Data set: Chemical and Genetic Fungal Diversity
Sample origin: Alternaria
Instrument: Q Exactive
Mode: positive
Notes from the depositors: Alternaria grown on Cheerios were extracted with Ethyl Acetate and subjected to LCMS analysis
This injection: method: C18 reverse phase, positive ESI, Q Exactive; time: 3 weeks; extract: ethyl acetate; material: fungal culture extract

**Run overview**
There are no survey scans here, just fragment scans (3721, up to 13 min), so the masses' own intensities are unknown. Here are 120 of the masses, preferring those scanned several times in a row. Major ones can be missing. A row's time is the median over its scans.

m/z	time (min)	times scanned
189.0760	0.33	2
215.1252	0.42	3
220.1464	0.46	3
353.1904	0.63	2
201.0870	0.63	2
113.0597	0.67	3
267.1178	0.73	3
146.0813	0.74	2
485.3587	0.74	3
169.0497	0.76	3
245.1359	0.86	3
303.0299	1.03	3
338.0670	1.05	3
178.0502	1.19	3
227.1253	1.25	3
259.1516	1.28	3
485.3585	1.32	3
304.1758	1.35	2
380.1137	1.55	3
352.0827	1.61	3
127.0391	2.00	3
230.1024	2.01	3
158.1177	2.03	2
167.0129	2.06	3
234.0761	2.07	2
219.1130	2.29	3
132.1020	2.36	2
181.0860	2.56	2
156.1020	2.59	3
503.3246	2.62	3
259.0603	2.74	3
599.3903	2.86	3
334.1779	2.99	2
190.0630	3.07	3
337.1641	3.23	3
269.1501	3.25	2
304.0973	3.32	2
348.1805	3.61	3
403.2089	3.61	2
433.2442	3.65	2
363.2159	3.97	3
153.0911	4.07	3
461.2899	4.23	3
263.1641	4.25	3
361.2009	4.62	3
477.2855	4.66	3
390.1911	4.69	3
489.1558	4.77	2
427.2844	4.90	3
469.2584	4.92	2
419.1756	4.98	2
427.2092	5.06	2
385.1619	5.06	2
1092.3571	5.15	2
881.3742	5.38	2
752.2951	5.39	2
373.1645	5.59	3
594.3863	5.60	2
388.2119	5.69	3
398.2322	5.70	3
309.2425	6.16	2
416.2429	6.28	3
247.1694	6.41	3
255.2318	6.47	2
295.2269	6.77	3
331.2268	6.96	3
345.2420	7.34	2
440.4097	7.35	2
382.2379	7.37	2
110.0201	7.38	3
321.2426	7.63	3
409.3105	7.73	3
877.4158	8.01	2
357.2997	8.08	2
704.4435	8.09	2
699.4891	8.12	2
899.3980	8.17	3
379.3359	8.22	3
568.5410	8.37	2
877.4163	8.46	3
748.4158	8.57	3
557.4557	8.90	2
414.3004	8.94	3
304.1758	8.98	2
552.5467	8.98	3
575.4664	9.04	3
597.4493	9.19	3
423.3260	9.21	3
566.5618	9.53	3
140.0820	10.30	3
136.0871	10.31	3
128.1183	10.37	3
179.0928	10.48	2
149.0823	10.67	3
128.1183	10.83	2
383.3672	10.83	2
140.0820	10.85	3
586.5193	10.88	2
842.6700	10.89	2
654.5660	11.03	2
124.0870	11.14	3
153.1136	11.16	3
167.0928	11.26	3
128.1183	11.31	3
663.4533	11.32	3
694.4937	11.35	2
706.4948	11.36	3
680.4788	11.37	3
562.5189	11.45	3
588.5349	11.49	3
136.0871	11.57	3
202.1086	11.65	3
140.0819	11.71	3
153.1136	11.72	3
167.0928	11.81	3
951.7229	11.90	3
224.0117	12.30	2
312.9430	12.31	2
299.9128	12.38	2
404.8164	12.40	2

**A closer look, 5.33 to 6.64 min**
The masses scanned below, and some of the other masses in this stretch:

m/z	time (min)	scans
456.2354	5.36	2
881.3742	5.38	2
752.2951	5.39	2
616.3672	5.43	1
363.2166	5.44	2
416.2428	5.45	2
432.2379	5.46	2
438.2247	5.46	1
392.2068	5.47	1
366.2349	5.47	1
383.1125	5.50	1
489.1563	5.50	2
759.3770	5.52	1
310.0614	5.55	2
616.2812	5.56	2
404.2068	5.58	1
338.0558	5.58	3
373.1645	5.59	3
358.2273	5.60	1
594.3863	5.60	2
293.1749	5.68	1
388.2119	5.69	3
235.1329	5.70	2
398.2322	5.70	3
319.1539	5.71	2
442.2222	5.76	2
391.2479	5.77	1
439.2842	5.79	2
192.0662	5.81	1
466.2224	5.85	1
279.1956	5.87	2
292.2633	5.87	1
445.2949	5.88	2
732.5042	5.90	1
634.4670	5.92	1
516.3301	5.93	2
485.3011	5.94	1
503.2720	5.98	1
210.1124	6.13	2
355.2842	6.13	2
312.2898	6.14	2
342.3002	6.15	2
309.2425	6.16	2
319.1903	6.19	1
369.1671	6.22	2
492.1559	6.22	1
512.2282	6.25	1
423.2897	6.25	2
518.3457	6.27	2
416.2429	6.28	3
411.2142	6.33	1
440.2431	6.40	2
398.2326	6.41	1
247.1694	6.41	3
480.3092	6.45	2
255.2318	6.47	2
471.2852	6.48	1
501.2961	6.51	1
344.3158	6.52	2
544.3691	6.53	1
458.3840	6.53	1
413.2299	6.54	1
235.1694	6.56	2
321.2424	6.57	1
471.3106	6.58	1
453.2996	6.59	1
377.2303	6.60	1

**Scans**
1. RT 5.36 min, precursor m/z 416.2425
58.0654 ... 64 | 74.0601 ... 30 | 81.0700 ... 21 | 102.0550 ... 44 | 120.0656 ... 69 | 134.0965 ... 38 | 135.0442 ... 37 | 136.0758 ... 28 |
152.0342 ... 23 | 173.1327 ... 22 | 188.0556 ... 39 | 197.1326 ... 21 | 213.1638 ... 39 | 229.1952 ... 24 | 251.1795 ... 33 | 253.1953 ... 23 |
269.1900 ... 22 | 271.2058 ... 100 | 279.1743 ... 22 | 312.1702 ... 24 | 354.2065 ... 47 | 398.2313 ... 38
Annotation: Ion formula C24H34NO5+; adduct and structure open. A better scan would help confirm this. (p = 0.94)

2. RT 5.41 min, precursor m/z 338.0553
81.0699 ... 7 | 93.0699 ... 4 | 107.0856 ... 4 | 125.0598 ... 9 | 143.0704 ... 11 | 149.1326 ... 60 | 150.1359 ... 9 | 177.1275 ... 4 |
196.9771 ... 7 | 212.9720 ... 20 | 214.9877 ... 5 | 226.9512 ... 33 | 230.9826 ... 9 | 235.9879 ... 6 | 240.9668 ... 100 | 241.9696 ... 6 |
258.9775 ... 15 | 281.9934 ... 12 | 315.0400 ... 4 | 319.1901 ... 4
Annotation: Likely inorganic or metal-containing ion. A better scan would help confirm this. (p = 0.78)

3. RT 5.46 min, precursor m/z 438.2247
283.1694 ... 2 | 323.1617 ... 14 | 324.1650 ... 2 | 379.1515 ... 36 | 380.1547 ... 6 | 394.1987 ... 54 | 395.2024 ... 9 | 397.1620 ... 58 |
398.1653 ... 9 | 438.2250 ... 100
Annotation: Ion C24H33NNaO5+, likely [M+Na]+ of C24H33NO5; structure open. A better scan would help confirm this. (p = 0.87)

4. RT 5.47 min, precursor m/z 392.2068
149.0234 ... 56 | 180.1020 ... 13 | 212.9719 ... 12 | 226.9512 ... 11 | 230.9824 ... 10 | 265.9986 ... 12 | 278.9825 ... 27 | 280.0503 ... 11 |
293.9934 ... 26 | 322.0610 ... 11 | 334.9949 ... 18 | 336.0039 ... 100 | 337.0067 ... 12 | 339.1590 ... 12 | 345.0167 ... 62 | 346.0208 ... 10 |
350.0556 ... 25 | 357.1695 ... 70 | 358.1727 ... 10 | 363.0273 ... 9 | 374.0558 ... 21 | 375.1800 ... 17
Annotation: Ion C21H30NO6+, likely [M+NH4]+ of C21H26O6; structure open.

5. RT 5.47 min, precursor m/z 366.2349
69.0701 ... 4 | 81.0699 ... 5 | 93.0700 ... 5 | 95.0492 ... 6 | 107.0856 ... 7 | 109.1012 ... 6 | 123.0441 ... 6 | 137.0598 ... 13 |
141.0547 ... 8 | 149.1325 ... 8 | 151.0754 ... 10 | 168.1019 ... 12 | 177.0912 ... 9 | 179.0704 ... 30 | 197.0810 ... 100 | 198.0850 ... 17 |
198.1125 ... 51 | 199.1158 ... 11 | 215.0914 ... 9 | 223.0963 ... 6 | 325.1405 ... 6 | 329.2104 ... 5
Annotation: Ion C21H33O5+, likely [M+H]+ of C21H32O5; structure open. What was isolated is the M+1 isotope of that ion. (p = 0.81)

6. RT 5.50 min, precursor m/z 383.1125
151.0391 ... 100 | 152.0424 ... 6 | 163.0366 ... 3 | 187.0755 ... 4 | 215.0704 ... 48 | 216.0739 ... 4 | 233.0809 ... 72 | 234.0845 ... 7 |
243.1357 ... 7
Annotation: Tentatively mitorubrin, CC=CC1=CC2=CC(=O)C(C)(OC(=O)c3c(C)cc(O)cc3O)C(=O)C2=CO1 (C21H18O7, [M+H]+). (p = 0.56).
Candidates, with the chance of each: mitorubrin, CC=CC1=CC2=CC(=O)C(C)(OC(=O)c3c(C)cc(O)cc3O)C(=O)C2=CO1 as [M+H]+, p=0.56; Purpurquinone C, CC=CC1=CC2=CC(=O)C(C)(OC(=O)c3c(C)cc(O)cc3O)C(=O)C2(O)CO1 as [M+H-H2O]+, p=0.03; Talaraculone F, Cc1cc(O)cc(O)c1C(=O)OC1C2=COC(C=CCO)=CC2=CC(=O)C1(C)O as [M+H-H2O]+, p=0.03; none of these, p=0.38

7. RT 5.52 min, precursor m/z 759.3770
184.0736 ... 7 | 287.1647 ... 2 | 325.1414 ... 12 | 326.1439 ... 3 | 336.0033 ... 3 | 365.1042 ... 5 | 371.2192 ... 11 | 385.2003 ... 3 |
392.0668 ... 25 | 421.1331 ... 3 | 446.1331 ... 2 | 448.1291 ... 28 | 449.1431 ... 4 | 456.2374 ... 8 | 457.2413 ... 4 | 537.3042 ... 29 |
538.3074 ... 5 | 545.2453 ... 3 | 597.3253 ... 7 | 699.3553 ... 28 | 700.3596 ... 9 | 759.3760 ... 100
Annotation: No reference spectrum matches. No confident formula. Neutral losses: C2H4O2 to 699.3553, C6H10O5 to 597.3253.

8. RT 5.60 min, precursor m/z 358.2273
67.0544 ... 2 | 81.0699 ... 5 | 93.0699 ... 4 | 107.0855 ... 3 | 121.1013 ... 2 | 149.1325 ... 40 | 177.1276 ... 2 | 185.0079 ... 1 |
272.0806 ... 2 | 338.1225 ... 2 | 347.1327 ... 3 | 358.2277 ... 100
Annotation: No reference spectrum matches. Ranked ion formulas (unconfirmed): C24H28N3+, score 0.20. By mass alone: 149.1325 C11H17+, 107.0855 C8H11+, 93.0699 C7H9+, 81.0699 C6H9+.

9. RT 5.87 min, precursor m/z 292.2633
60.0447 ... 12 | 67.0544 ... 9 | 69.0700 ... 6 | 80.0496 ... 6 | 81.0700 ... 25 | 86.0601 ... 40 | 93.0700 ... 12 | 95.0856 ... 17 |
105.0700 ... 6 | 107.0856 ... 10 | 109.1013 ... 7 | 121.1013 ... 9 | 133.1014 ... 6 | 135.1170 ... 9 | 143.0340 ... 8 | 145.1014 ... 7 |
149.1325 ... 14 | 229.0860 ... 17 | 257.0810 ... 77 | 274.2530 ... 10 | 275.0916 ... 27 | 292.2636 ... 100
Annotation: Ion formula C19H34NO+; adduct and structure open. (p = 0.92)

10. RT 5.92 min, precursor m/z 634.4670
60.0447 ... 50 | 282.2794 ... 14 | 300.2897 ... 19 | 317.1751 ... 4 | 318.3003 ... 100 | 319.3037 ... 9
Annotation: Ion formula probably C37H64NO7+. (p = 0.51)

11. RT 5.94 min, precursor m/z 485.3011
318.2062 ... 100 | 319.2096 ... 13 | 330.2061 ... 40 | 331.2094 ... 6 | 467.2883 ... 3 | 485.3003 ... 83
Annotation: Ion C28H41N2O5+, likely [M+H]+ of C28H40N2O5; structure open. (p = 0.78).
Candidates for C28H40N2O5 [M+H]+, with the chance of each: CCC1CN2CCc3cc(OC)c(OC)c(O)c3C2CC1CC1NCCC2CC(=O)C(OC)=CC21 (in silico), p=0.08; CCC1CN2CCc3c(cc(OC)c(OC)c3O)C2CC1CC1NCCC2CC(=O)C(OC)=CC21 (in silico), p=0.06; none of these, p=0.86

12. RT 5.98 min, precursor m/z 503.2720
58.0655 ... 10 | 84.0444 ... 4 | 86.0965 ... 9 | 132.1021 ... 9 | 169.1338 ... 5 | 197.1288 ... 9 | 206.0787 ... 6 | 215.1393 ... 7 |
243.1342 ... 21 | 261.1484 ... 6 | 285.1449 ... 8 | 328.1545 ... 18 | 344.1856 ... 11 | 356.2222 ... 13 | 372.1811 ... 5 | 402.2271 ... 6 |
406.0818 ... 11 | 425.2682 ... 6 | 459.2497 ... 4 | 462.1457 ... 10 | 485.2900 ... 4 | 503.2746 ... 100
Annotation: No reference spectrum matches. No confident formula. By mass alone: 169.1338 C9H17N2O+, 132.1021 C6H14NO2+, 86.0965 C5H12N+, 84.0444 C4H6NO+, 58.0655 C3H8N+. Often a marker: 86.0965 (leucine or isoleucine immonium), 84.0444 (glutamate or glutamine fragment); isomers are possible.

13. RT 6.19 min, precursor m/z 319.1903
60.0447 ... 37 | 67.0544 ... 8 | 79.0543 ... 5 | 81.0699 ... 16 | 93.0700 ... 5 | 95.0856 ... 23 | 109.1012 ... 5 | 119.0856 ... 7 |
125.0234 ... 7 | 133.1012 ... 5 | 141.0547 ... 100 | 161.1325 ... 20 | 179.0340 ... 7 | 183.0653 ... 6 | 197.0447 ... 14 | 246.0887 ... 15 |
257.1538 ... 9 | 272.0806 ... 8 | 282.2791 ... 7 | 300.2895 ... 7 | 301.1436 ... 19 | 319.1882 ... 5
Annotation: Ion C19H27O4+, likely [M+H]+ of C19H26O4; structure open. (p = 0.78)

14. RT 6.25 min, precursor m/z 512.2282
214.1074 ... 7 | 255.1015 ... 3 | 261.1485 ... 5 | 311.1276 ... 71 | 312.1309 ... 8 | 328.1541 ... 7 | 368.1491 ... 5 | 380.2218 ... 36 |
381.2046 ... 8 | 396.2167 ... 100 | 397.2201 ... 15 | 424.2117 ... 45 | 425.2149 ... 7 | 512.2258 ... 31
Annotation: Ion formula probably C28H34NO8+. (p = 0.76)

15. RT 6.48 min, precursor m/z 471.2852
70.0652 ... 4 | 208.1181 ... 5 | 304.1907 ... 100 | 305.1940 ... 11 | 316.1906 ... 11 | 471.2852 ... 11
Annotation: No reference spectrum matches. Ranked ion formulas (unconfirmed): C27H39N2O5+, score 0.72.

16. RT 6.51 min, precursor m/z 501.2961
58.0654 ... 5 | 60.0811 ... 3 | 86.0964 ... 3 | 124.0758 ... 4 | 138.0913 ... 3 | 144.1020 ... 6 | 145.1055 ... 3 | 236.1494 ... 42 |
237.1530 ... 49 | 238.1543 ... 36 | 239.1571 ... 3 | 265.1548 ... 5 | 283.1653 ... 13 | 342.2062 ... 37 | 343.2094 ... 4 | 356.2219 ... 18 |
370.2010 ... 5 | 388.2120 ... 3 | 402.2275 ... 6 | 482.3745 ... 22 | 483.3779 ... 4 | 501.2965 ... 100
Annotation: Ion formula probably C28H41N2O6+. (p = 0.79)

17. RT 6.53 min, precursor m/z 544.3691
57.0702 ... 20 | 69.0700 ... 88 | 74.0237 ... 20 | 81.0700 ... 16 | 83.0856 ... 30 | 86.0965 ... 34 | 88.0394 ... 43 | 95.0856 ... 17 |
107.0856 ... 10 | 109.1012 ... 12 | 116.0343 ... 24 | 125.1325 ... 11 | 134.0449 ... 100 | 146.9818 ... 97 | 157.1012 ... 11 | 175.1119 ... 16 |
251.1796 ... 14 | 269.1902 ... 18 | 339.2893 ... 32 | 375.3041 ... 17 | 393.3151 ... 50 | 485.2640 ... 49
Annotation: Ion formula probably C25H54NO11+. The call may need more than this one scan. (p = 0.70)

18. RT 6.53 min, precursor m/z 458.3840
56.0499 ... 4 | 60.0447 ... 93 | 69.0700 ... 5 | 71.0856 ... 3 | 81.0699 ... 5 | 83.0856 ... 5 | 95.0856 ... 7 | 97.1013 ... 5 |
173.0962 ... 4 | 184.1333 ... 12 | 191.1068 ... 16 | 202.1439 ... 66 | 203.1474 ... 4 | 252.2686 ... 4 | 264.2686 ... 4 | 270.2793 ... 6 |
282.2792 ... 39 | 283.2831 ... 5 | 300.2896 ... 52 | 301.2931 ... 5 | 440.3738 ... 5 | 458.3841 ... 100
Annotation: A weak lead: Cer 26:0;O5, C26H53NO6, [M+H-H2O]+. (p = 0.56)

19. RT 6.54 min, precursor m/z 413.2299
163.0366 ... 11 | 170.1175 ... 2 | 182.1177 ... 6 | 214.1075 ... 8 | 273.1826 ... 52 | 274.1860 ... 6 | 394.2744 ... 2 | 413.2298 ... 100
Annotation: Tentatively Tricycloalternarene D, CC(=O)COC(C)CCCC(C)C1=CCC2(C)OC3=C(CC12)C(=O)C(O)CC3 or a related isomer (C23H34O5, [M+Na]+). (p = 0.51).
Candidates for C23H34O5 [M+Na]+, with the chance of each: Tricycloalternarene D, CC(=O)COC(C)CCCC(C)C1=CCC2(C)OC3=C(CC12)C(=O)C(O)CC3, p=0.42; CC(=O)OCC(C)CCCC(C)C1=CCC2(C)OC3=C(CC12)C(=O)C(O)CC3, p=0.10; none of these, p=0.48

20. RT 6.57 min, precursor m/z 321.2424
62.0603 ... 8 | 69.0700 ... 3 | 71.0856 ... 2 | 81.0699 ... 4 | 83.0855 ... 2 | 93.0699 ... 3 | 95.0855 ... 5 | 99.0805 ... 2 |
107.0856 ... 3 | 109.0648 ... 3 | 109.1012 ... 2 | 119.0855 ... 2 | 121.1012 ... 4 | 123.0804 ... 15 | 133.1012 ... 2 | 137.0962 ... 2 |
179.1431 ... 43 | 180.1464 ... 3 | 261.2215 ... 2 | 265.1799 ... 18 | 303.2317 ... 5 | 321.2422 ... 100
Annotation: A weak lead: FA 20:4;O, C20H32O3, [M+H]+. (p = 0.53)

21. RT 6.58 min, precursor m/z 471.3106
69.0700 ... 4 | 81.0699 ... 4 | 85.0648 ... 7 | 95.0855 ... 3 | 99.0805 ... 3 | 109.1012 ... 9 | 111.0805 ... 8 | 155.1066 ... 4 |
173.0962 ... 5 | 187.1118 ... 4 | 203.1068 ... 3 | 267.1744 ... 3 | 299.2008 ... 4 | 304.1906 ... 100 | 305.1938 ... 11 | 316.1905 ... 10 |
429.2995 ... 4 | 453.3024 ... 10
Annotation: Ion formula C29H43O5+; adduct and structure open. A better scan would help confirm this. Much of the strong signal is not assigned to this ion.

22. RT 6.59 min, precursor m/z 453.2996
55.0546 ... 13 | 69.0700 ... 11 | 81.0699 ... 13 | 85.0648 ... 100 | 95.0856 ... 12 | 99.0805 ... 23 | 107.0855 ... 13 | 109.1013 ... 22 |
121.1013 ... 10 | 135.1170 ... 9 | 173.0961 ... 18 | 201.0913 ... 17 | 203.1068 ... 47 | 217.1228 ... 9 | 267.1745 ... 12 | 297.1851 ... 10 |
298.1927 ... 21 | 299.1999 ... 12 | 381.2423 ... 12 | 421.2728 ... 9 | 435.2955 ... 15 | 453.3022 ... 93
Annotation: Ion formula probably C29H41O4+. (p = 0.59)

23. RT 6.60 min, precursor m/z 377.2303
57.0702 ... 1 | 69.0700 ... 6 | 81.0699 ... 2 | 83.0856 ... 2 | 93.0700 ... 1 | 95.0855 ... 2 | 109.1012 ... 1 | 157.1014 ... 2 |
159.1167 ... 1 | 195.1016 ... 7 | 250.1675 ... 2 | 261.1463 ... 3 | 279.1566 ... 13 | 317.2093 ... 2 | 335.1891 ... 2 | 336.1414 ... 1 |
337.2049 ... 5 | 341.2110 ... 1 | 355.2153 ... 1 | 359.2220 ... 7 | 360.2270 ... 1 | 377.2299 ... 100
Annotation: Ion C20H34NaO5+, likely [M+Na]+ of C20H34O5; structure open. A better scan would help confirm this. (p = 0.71)

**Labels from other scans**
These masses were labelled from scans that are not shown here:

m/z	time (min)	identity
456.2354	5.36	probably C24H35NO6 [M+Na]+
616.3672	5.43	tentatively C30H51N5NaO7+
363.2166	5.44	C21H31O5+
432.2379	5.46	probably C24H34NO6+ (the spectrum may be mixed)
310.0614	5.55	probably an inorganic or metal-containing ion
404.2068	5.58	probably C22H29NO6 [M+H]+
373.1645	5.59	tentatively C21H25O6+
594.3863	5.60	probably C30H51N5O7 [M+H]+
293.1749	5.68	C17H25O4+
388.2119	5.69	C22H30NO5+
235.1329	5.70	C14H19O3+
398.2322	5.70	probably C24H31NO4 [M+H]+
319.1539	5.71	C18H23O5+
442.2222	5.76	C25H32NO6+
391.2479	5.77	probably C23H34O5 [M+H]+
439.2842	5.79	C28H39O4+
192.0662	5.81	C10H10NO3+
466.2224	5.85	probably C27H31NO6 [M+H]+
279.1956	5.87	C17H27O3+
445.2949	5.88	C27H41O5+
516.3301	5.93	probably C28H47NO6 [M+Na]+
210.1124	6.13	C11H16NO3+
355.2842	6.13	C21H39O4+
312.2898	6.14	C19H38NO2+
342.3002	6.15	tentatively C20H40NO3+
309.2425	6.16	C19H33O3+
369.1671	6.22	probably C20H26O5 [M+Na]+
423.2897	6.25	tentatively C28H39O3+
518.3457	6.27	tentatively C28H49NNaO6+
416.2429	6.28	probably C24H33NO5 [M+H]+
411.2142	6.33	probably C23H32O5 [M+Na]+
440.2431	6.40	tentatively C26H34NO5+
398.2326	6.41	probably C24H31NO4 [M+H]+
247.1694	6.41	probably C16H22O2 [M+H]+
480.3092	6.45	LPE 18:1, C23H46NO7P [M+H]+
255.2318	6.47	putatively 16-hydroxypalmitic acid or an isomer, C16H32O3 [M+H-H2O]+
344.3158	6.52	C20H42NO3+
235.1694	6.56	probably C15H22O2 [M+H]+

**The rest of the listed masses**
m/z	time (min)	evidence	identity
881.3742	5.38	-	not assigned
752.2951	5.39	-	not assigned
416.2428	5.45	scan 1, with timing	probably [M+H]+ of the molecule that gives 438.2247 (C24H33NO5)
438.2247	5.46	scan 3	probably C24H33NO5 [M+Na]+
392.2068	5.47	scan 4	probably C21H26O6 [M+NH4]+
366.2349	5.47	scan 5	perhaps an isotope peak of C21H33O5+
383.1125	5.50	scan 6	tentatively mitorubrin, C21H18O7 [M+H]+
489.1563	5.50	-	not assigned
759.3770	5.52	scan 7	not assigned
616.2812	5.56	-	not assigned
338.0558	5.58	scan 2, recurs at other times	probably an inorganic or metal-containing ion (perhaps background, or a peak's tail)
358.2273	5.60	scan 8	not assigned
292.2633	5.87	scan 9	C19H34NO+
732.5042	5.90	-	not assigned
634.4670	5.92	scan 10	tentatively C37H64NO7+
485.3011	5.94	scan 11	probably C28H40N2O5 [M+H]+
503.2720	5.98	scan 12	not assigned
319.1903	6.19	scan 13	probably C19H26O4 [M+H]+
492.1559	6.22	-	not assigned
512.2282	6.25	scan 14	tentatively C28H34NO8+
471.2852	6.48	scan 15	not assigned
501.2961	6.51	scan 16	tentatively C28H41N2O6+
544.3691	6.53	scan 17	tentatively C25H54NO11+
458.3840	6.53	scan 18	tentatively Cer 26:0;O5, C26H53NO6 [M+H-H2O]+
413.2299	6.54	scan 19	tentatively Tricycloalternarene D or an isomer, C23H34O5 [M+Na]+
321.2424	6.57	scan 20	tentatively FA 20:4;O, C20H32O3 [M+H]+
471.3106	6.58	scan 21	probably C29H43O5+ (the spectrum may be mixed)
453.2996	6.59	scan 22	tentatively C29H41O4+
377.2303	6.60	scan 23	probably C20H34O5 [M+Na]+

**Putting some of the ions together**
- At 5.46 min, 2 masses probably come from one molecule, C24H33NO5: 438.2247 [M+Na]+ and 416.2428 [M+H]+.